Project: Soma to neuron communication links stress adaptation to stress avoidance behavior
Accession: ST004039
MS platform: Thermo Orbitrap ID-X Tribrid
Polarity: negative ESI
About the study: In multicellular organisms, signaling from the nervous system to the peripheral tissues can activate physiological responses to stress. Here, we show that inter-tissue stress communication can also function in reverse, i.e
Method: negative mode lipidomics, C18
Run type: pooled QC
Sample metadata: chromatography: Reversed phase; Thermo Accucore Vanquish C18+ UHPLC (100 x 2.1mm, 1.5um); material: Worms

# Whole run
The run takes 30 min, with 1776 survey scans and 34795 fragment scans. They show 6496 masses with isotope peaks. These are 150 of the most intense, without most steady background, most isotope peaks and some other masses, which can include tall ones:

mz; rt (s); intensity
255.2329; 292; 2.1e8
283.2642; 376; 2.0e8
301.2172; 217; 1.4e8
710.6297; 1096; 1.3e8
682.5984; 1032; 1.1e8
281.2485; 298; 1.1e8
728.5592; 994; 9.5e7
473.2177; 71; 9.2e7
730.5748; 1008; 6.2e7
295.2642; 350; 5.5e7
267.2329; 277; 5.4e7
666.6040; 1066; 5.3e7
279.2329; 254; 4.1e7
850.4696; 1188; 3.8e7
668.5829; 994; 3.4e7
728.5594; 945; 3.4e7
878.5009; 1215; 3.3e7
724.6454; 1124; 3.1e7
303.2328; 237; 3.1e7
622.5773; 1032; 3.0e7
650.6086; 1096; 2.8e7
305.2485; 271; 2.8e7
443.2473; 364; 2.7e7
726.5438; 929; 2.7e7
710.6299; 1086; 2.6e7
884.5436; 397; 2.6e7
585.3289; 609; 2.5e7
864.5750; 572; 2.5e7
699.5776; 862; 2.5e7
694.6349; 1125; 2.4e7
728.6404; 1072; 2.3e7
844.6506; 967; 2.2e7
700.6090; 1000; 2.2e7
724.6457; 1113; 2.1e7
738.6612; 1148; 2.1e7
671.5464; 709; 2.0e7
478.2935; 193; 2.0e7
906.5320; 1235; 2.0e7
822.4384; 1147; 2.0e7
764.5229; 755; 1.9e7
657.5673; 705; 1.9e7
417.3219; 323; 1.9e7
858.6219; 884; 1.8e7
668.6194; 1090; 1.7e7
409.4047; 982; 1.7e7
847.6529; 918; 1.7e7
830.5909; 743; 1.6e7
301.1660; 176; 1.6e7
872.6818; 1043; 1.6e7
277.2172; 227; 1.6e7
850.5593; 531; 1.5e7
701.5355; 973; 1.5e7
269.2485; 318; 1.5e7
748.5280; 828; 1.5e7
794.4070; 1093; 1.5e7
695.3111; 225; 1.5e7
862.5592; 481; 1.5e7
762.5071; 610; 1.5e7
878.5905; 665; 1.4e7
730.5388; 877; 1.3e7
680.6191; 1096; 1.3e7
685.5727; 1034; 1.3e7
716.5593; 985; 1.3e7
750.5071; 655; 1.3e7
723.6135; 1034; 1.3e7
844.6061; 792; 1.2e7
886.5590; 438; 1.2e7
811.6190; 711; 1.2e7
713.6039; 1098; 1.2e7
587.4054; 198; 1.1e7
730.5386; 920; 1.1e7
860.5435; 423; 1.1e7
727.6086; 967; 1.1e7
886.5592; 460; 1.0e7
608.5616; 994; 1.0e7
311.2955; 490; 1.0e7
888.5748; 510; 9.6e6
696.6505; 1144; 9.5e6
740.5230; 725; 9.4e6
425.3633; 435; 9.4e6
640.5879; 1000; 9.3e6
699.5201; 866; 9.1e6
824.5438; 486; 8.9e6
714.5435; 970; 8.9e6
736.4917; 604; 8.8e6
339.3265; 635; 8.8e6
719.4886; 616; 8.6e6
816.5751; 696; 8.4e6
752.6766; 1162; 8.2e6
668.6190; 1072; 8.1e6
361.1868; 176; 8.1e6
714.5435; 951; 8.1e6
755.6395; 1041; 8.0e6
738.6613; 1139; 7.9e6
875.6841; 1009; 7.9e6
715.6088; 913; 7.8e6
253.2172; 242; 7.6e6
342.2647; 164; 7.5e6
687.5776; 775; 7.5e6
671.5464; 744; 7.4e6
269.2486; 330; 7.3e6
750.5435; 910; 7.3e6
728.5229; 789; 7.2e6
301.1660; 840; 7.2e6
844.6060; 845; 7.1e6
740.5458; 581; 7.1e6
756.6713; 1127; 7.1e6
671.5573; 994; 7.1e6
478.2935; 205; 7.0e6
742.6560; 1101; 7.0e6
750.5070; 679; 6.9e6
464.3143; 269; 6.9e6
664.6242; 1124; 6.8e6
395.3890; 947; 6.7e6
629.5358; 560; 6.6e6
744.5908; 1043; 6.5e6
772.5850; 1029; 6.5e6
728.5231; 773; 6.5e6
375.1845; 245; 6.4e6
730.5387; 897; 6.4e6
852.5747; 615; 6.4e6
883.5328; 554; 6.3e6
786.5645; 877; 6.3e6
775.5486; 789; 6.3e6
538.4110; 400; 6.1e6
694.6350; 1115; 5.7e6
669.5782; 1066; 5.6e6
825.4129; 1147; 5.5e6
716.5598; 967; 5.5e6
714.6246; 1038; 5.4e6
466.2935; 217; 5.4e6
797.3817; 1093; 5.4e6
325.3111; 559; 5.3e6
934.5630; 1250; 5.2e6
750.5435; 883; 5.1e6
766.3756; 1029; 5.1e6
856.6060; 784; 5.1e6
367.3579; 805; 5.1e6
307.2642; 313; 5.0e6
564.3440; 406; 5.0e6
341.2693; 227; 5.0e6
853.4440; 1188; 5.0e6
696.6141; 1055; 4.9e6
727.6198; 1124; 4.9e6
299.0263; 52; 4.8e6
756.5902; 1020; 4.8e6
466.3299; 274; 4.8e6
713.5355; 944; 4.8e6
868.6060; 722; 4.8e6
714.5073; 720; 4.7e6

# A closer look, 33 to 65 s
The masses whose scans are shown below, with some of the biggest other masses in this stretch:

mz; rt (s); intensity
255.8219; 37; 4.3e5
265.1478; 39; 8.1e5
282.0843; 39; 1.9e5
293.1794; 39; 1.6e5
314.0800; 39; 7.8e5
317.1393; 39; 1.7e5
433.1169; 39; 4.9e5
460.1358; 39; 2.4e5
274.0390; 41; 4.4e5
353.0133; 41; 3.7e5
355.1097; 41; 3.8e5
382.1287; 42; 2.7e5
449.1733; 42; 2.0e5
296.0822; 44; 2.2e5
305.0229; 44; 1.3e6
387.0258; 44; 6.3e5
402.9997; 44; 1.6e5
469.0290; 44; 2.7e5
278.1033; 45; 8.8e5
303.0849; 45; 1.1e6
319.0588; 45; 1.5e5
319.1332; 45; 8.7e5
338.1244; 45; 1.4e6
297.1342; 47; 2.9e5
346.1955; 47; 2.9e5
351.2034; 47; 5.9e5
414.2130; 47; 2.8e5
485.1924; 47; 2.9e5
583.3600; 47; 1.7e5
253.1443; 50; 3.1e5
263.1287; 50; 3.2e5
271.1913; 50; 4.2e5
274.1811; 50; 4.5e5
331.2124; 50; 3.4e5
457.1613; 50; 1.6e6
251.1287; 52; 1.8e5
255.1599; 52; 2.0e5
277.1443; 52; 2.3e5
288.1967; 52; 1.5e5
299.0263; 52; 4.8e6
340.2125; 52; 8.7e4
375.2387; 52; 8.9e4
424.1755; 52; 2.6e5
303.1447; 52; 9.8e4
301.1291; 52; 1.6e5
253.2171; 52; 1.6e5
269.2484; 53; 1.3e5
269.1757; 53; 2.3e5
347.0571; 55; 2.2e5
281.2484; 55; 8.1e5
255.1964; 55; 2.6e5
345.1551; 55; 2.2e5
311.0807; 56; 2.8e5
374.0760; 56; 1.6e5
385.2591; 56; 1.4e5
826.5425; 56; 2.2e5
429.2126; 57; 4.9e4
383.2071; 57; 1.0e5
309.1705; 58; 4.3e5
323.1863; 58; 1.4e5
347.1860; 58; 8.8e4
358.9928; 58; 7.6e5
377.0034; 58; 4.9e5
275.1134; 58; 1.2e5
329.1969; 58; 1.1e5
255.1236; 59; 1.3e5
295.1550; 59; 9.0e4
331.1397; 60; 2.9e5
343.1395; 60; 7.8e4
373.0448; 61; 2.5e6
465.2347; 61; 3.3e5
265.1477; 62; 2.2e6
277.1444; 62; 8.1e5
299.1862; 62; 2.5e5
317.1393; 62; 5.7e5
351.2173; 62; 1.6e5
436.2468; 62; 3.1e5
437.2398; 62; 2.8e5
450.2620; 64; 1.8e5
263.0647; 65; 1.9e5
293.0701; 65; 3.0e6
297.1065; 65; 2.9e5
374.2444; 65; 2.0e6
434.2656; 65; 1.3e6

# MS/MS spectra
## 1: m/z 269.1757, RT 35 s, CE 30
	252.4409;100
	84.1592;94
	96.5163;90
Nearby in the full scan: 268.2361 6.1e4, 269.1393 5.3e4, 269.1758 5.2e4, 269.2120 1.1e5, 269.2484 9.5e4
The ion is C15H25O4-. This scan alone may not settle the call. The spectrum may be mixed.

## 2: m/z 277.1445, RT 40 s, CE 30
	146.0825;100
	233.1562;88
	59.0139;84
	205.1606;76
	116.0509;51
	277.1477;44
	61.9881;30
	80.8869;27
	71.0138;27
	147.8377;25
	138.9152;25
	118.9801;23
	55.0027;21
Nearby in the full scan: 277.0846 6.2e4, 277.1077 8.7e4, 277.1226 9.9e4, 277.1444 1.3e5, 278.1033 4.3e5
The ion is C16H21O4-. This scan alone may not settle the call. The spectrum may be mixed.

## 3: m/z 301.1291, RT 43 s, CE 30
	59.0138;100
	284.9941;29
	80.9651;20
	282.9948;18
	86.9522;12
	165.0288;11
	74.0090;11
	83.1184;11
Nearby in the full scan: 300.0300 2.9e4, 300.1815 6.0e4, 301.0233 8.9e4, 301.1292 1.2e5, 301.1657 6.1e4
Tentative composition C14H21O7-. This scan alone may not settle the call. The spectrum may be mixed.

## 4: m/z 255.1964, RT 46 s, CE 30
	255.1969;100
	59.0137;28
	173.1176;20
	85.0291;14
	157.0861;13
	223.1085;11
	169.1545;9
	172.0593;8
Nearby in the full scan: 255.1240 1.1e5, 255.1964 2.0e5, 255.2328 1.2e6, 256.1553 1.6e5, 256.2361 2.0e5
Tentative composition C15H27O3-. The spectrum may be mixed.
Chance of each structure for C15H28O3 [M-H]-: CC1CCC(CCCC(C)(O)CC(=O)O)C1(C)C 0.10; other 0.90
Annotated peaks: 255.1969: C15H27O3- precursor; 173.1176: C9H17O3- (loss of C6H10); 157.0861: C8H13O3- (loss of C7H14); 85.0291: C4H5O2-; 59.0137: C2H3O2-

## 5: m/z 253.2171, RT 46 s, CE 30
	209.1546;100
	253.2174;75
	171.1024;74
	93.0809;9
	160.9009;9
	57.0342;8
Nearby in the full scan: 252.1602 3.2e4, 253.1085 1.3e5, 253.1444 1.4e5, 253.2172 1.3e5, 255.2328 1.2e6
Ion C16H29O2-, likely [M-H]- of C16H30O2; structure open. The spectrum may be mixed.
Annotated peaks: 253.2174: C16H29O2- precursor; 209.1546: C13H21O2- (loss of C3H8); 57.0342: C3H5O-

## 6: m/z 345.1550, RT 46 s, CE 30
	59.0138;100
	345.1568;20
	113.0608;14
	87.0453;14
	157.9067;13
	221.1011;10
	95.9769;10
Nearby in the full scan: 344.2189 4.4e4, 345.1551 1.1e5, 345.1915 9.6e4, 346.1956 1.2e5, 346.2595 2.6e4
Tentative composition C16H25O8-. The spectrum may be mixed.
Annotated peaks: 345.1568: C16H25O8- precursor; 113.0608: C6H9O2-; 87.0453: C4H7O2-; 59.0138: C2H3O2-

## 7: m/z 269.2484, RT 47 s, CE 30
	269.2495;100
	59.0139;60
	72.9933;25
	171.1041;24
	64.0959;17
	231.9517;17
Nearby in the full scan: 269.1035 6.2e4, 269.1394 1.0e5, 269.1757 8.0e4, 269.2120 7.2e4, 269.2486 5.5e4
Tentative composition C17H33O2-. The spectrum may be mixed.

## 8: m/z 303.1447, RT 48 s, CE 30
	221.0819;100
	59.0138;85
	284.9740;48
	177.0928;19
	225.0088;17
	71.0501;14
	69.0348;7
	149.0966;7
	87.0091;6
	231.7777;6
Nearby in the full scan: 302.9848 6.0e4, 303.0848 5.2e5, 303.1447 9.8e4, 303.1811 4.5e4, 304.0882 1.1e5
The ion is C14H23O7-. This scan alone may not settle the call. The spectrum may be mixed.
Annotated peaks: 221.0819: C12H13O4-; 177.0928: C11H13O2-; 149.0966: C10H13O-; 87.0091: C3H3O3-; 71.0501: C4H7O-; 69.0348: C4H5O-; 59.0138: C2H3O2-

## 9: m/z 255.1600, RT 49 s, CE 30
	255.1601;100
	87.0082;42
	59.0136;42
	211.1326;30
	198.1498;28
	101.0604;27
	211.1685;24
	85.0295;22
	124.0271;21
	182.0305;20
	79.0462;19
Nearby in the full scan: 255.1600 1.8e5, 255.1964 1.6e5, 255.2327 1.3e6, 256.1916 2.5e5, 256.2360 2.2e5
Tentative composition C14H23O4-. The spectrum may be mixed.

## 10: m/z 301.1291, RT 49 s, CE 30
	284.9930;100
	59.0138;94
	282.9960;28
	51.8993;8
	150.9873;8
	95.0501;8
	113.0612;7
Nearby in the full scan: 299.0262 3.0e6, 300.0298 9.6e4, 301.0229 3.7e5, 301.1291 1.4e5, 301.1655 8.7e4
Tentative composition C14H21O7-. This scan alone may not settle the call. The spectrum may be mixed.

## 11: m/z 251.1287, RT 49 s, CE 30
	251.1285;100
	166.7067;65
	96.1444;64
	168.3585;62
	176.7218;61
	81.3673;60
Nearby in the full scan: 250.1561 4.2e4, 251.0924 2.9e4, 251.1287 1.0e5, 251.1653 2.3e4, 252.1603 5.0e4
Tentative composition C14H19O4-. This scan alone may not settle the call. Some main peaks are unassigned, so the spectrum may be mixed.

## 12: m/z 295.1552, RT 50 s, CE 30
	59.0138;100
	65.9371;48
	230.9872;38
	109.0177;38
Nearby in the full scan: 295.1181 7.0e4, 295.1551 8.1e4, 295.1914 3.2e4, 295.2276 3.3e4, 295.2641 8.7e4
The ion is C16H23O5-. This scan alone may not settle the call. The spectrum may be mixed.

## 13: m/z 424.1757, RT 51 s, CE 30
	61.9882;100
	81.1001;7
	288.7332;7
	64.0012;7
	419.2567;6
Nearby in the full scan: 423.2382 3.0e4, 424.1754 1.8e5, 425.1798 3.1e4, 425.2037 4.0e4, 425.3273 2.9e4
Ranked ion formulas (unconfirmed): C24H26NO6-, score 0.50.

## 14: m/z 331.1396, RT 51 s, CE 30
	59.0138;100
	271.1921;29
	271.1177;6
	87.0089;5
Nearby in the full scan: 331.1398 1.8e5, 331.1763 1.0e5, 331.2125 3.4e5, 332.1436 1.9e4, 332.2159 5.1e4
Tentative composition C15H23O8-. The spectrum may be mixed.
Annotated peaks: 87.0089: C3H3O3-; 59.0138: C2H3O2-

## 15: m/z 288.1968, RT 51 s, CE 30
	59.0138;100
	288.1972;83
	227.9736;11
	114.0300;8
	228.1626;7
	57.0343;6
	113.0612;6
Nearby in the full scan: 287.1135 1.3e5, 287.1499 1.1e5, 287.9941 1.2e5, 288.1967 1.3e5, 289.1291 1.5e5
Ranked ion formulas (unconfirmed): C18H26NO2-, score 0.84. The first would be C18H27NO2 as [M-H]-. If C18H26NO2-: assigned ions: 113.0612 C6H9O2-, 59.0138 C2H3O2-, 57.0343 C3H5O-. The spectrum may be mixed.

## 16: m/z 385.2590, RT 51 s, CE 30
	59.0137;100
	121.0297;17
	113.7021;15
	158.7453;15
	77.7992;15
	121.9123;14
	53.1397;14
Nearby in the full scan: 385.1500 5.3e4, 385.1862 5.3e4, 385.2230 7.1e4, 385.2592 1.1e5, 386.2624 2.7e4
The ion is C21H37O6-. The spectrum may be mixed.
Annotated peaks: 121.0297: C7H5O2-; 59.0137: C2H3O2-

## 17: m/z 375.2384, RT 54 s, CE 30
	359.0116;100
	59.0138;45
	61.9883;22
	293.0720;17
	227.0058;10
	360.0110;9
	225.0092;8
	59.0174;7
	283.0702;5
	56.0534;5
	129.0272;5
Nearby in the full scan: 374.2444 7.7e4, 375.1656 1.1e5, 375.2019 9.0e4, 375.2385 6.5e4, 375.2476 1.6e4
Tentative composition C19H35O7-. Another ion of the same compound would help confirm this. Some main peaks are unassigned, so the spectrum may be mixed. The spectrum may be mixed.

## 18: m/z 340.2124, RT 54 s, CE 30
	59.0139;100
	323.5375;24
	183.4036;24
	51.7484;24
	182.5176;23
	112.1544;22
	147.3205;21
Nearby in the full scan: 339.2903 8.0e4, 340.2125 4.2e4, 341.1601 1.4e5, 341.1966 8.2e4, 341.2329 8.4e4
Tentative composition C18H30NO5-. This scan alone may not settle the call.

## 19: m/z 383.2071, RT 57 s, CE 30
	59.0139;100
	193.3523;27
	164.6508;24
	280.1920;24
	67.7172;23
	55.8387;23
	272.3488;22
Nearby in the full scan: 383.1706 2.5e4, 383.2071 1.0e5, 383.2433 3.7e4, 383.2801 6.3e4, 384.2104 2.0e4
The ion is C20H31O7-. Another ion of the same compound would help confirm this. The spectrum may be mixed.

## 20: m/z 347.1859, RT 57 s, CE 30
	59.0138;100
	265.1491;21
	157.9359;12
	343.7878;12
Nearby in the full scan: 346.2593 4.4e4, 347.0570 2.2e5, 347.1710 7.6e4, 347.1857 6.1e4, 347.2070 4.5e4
The ion is C20H27O5-.
Annotated peaks: 59.0138: C2H3O2-

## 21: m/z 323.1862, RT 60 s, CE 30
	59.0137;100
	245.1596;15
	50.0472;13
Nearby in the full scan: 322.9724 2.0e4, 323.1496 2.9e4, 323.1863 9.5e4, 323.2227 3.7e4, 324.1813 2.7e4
The ion is C18H27O5-.
Annotated peaks: 59.0137: C2H3O2-

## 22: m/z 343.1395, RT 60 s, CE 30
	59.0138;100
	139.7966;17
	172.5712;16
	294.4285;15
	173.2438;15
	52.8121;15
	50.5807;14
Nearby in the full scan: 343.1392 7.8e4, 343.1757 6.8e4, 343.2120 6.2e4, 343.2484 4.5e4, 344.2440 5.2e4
The ion is C16H23O8-. This scan alone may not settle the call. The spectrum may be mixed.
Annotated peaks: 59.0138: C2H3O2-

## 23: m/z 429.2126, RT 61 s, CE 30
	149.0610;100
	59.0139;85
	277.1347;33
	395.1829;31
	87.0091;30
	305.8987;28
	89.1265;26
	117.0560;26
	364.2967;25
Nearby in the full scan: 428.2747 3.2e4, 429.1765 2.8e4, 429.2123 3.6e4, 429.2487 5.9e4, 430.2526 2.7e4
Tentative composition C21H33O9-. This scan alone may not settle the call. The spectrum may be mixed.
Annotated peaks: 149.0610: C9H9O2-; 117.0560: C5H9O3-; 87.0091: C3H3O3-; 59.0139: C2H3O2-

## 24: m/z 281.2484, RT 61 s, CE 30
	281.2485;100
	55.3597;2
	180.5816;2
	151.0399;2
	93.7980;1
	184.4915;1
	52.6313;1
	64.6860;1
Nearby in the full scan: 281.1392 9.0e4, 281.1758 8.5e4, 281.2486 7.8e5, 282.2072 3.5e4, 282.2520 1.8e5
Tentative composition C18H33O2-. This scan alone may not settle the call.

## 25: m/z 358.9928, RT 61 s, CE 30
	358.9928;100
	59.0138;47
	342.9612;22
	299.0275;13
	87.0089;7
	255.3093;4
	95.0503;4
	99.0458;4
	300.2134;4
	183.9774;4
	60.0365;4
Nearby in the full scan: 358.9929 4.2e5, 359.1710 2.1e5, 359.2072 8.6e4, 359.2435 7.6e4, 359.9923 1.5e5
Ranked ion formulas (unconfirmed): C13H12ClN2O4S2-, score 0.27. The spectrum may be mixed.

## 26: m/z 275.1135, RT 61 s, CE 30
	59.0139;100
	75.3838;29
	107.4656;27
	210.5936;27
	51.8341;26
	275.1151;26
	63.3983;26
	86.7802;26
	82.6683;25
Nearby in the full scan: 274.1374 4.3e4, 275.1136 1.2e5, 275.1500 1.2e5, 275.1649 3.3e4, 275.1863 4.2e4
The ion is C12H19O7-. This scan alone may not settle the call. The spectrum may be mixed.

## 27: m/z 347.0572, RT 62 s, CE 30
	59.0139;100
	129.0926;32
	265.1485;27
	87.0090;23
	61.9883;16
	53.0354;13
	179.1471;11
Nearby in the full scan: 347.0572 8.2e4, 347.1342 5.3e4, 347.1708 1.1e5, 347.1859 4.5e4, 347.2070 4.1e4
Not annotated. The spectrum may be mixed.

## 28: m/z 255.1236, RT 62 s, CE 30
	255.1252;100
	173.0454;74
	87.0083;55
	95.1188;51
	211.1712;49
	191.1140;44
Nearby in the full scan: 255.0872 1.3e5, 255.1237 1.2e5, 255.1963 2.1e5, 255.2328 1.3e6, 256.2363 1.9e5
The ion is C13H19O5-. This scan alone may not settle the call. The spectrum may be mixed.

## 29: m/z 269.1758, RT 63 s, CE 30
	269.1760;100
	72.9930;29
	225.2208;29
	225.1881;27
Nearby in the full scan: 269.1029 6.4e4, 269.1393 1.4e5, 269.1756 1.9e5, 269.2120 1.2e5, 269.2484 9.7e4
Tentative composition C15H25O4-. The spectrum may be mixed.

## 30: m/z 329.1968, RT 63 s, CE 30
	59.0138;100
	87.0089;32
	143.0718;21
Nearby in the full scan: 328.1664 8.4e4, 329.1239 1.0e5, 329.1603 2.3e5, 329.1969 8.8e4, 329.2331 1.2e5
Tentative composition C17H29O6-. The spectrum may be mixed.
Annotated peaks: 143.0718: C7H11O3-; 87.0089: C3H3O3-; 59.0138: C2H3O2-

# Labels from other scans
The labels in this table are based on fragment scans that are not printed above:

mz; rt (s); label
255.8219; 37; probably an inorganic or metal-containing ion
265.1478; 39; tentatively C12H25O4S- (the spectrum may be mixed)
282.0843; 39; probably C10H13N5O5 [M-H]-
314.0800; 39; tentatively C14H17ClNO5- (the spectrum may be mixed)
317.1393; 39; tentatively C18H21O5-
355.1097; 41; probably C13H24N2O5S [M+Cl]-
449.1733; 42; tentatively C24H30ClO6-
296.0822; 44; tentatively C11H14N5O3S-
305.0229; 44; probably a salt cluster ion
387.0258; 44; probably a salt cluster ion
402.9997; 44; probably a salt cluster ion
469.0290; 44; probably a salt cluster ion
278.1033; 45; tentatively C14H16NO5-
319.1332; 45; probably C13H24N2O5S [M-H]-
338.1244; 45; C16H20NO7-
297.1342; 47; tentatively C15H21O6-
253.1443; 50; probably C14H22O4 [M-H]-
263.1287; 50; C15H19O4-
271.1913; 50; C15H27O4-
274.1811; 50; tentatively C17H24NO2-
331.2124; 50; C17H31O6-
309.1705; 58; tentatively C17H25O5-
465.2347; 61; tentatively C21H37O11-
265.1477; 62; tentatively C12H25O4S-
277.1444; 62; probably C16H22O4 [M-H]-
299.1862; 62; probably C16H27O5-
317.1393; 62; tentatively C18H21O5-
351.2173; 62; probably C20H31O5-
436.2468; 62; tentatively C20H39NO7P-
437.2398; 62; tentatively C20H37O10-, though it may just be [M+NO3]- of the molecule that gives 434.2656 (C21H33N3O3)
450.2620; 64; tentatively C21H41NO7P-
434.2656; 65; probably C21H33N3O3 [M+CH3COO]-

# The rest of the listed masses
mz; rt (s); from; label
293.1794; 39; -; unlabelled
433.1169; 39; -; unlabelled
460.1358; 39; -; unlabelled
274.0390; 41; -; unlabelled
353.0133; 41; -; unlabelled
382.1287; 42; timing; probably [M+NO3]- of the molecule that gives 355.1097 (C13H24N2O5S)
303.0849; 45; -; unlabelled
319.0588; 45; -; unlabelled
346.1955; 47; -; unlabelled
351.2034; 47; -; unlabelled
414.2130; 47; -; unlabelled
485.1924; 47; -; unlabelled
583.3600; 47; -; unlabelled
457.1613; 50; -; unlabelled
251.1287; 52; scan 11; tentatively C14H19O4- (the spectrum may be mixed)
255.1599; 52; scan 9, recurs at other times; tentatively C14H23O4- (the spectrum may be mixed) (perhaps background, or a peak's tail)
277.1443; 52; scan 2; probably C16H21O4- (the spectrum may be mixed)
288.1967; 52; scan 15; unlabelled
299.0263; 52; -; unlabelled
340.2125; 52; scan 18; tentatively C18H30NO5-
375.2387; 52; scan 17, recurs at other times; tentatively C19H35O7- (the spectrum may be mixed) (perhaps background, or a peak's tail)
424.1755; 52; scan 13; unlabelled
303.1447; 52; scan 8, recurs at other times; probably C14H23O7- (the spectrum may be mixed) (perhaps background, or a peak's tail)
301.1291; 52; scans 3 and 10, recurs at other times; tentatively C14H21O7- (the spectrum may be mixed) (perhaps background, or a peak's tail)
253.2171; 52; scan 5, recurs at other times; probably C16H30O2 [M-H]- (the spectrum may be mixed) (perhaps background, or a peak's tail)
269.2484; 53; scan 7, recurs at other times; tentatively C17H33O2- (the spectrum may be mixed) (perhaps background, or a peak's tail)
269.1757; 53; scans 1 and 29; probably C15H25O4- (the spectrum may be mixed)
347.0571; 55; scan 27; unlabelled
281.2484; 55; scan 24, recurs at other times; tentatively C18H33O2- (perhaps background, or a peak's tail)
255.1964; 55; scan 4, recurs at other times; tentatively C15H27O3- (the spectrum may be mixed) (perhaps background, or a peak's tail)
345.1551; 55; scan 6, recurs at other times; tentatively C16H25O8- (the spectrum may be mixed) (perhaps background, or a peak's tail)
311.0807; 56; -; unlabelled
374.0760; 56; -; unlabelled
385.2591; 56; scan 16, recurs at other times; C21H37O6- (the spectrum may be mixed) (perhaps background, or a peak's tail)
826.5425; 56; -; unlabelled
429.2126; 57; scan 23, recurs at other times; tentatively C21H33O9- (the spectrum may be mixed) (perhaps background, or a peak's tail)
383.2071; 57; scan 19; probably C20H31O7- (the spectrum may be mixed)
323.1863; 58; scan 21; C18H27O5-
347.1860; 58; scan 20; C20H27O5-
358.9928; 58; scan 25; unlabelled
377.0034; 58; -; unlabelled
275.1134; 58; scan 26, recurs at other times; probably C12H19O7- (the spectrum may be mixed) (perhaps background, or a peak's tail)
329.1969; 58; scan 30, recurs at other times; tentatively C17H29O6- (the spectrum may be mixed) (perhaps background, or a peak's tail)
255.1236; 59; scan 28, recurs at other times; probably C13H19O5- (the spectrum may be mixed) (perhaps background, or a peak's tail)
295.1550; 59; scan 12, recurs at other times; probably C16H23O5- (the spectrum may be mixed) (perhaps background, or a peak's tail)
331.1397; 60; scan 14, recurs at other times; tentatively C15H23O8- (the spectrum may be mixed) (perhaps background, or a peak's tail)
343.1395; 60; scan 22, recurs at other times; probably C16H23O8- (the spectrum may be mixed) (perhaps background, or a peak's tail)
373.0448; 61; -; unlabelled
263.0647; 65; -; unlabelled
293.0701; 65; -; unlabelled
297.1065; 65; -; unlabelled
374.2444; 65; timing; probably [M-H]- of the molecule that gives 434.2656 (C21H33N3O3)

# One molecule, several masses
- At 41 s, 2 masses probably come from one molecule, C13H24N2O5S: 355.1097 [M+Cl]- and 382.1287 [M+NO3]-.
- At 65 s, 2 masses probably come from one molecule, C21H33N3O3: 434.2656 [M+CH3COO]- and 374.2444 [M-H]-.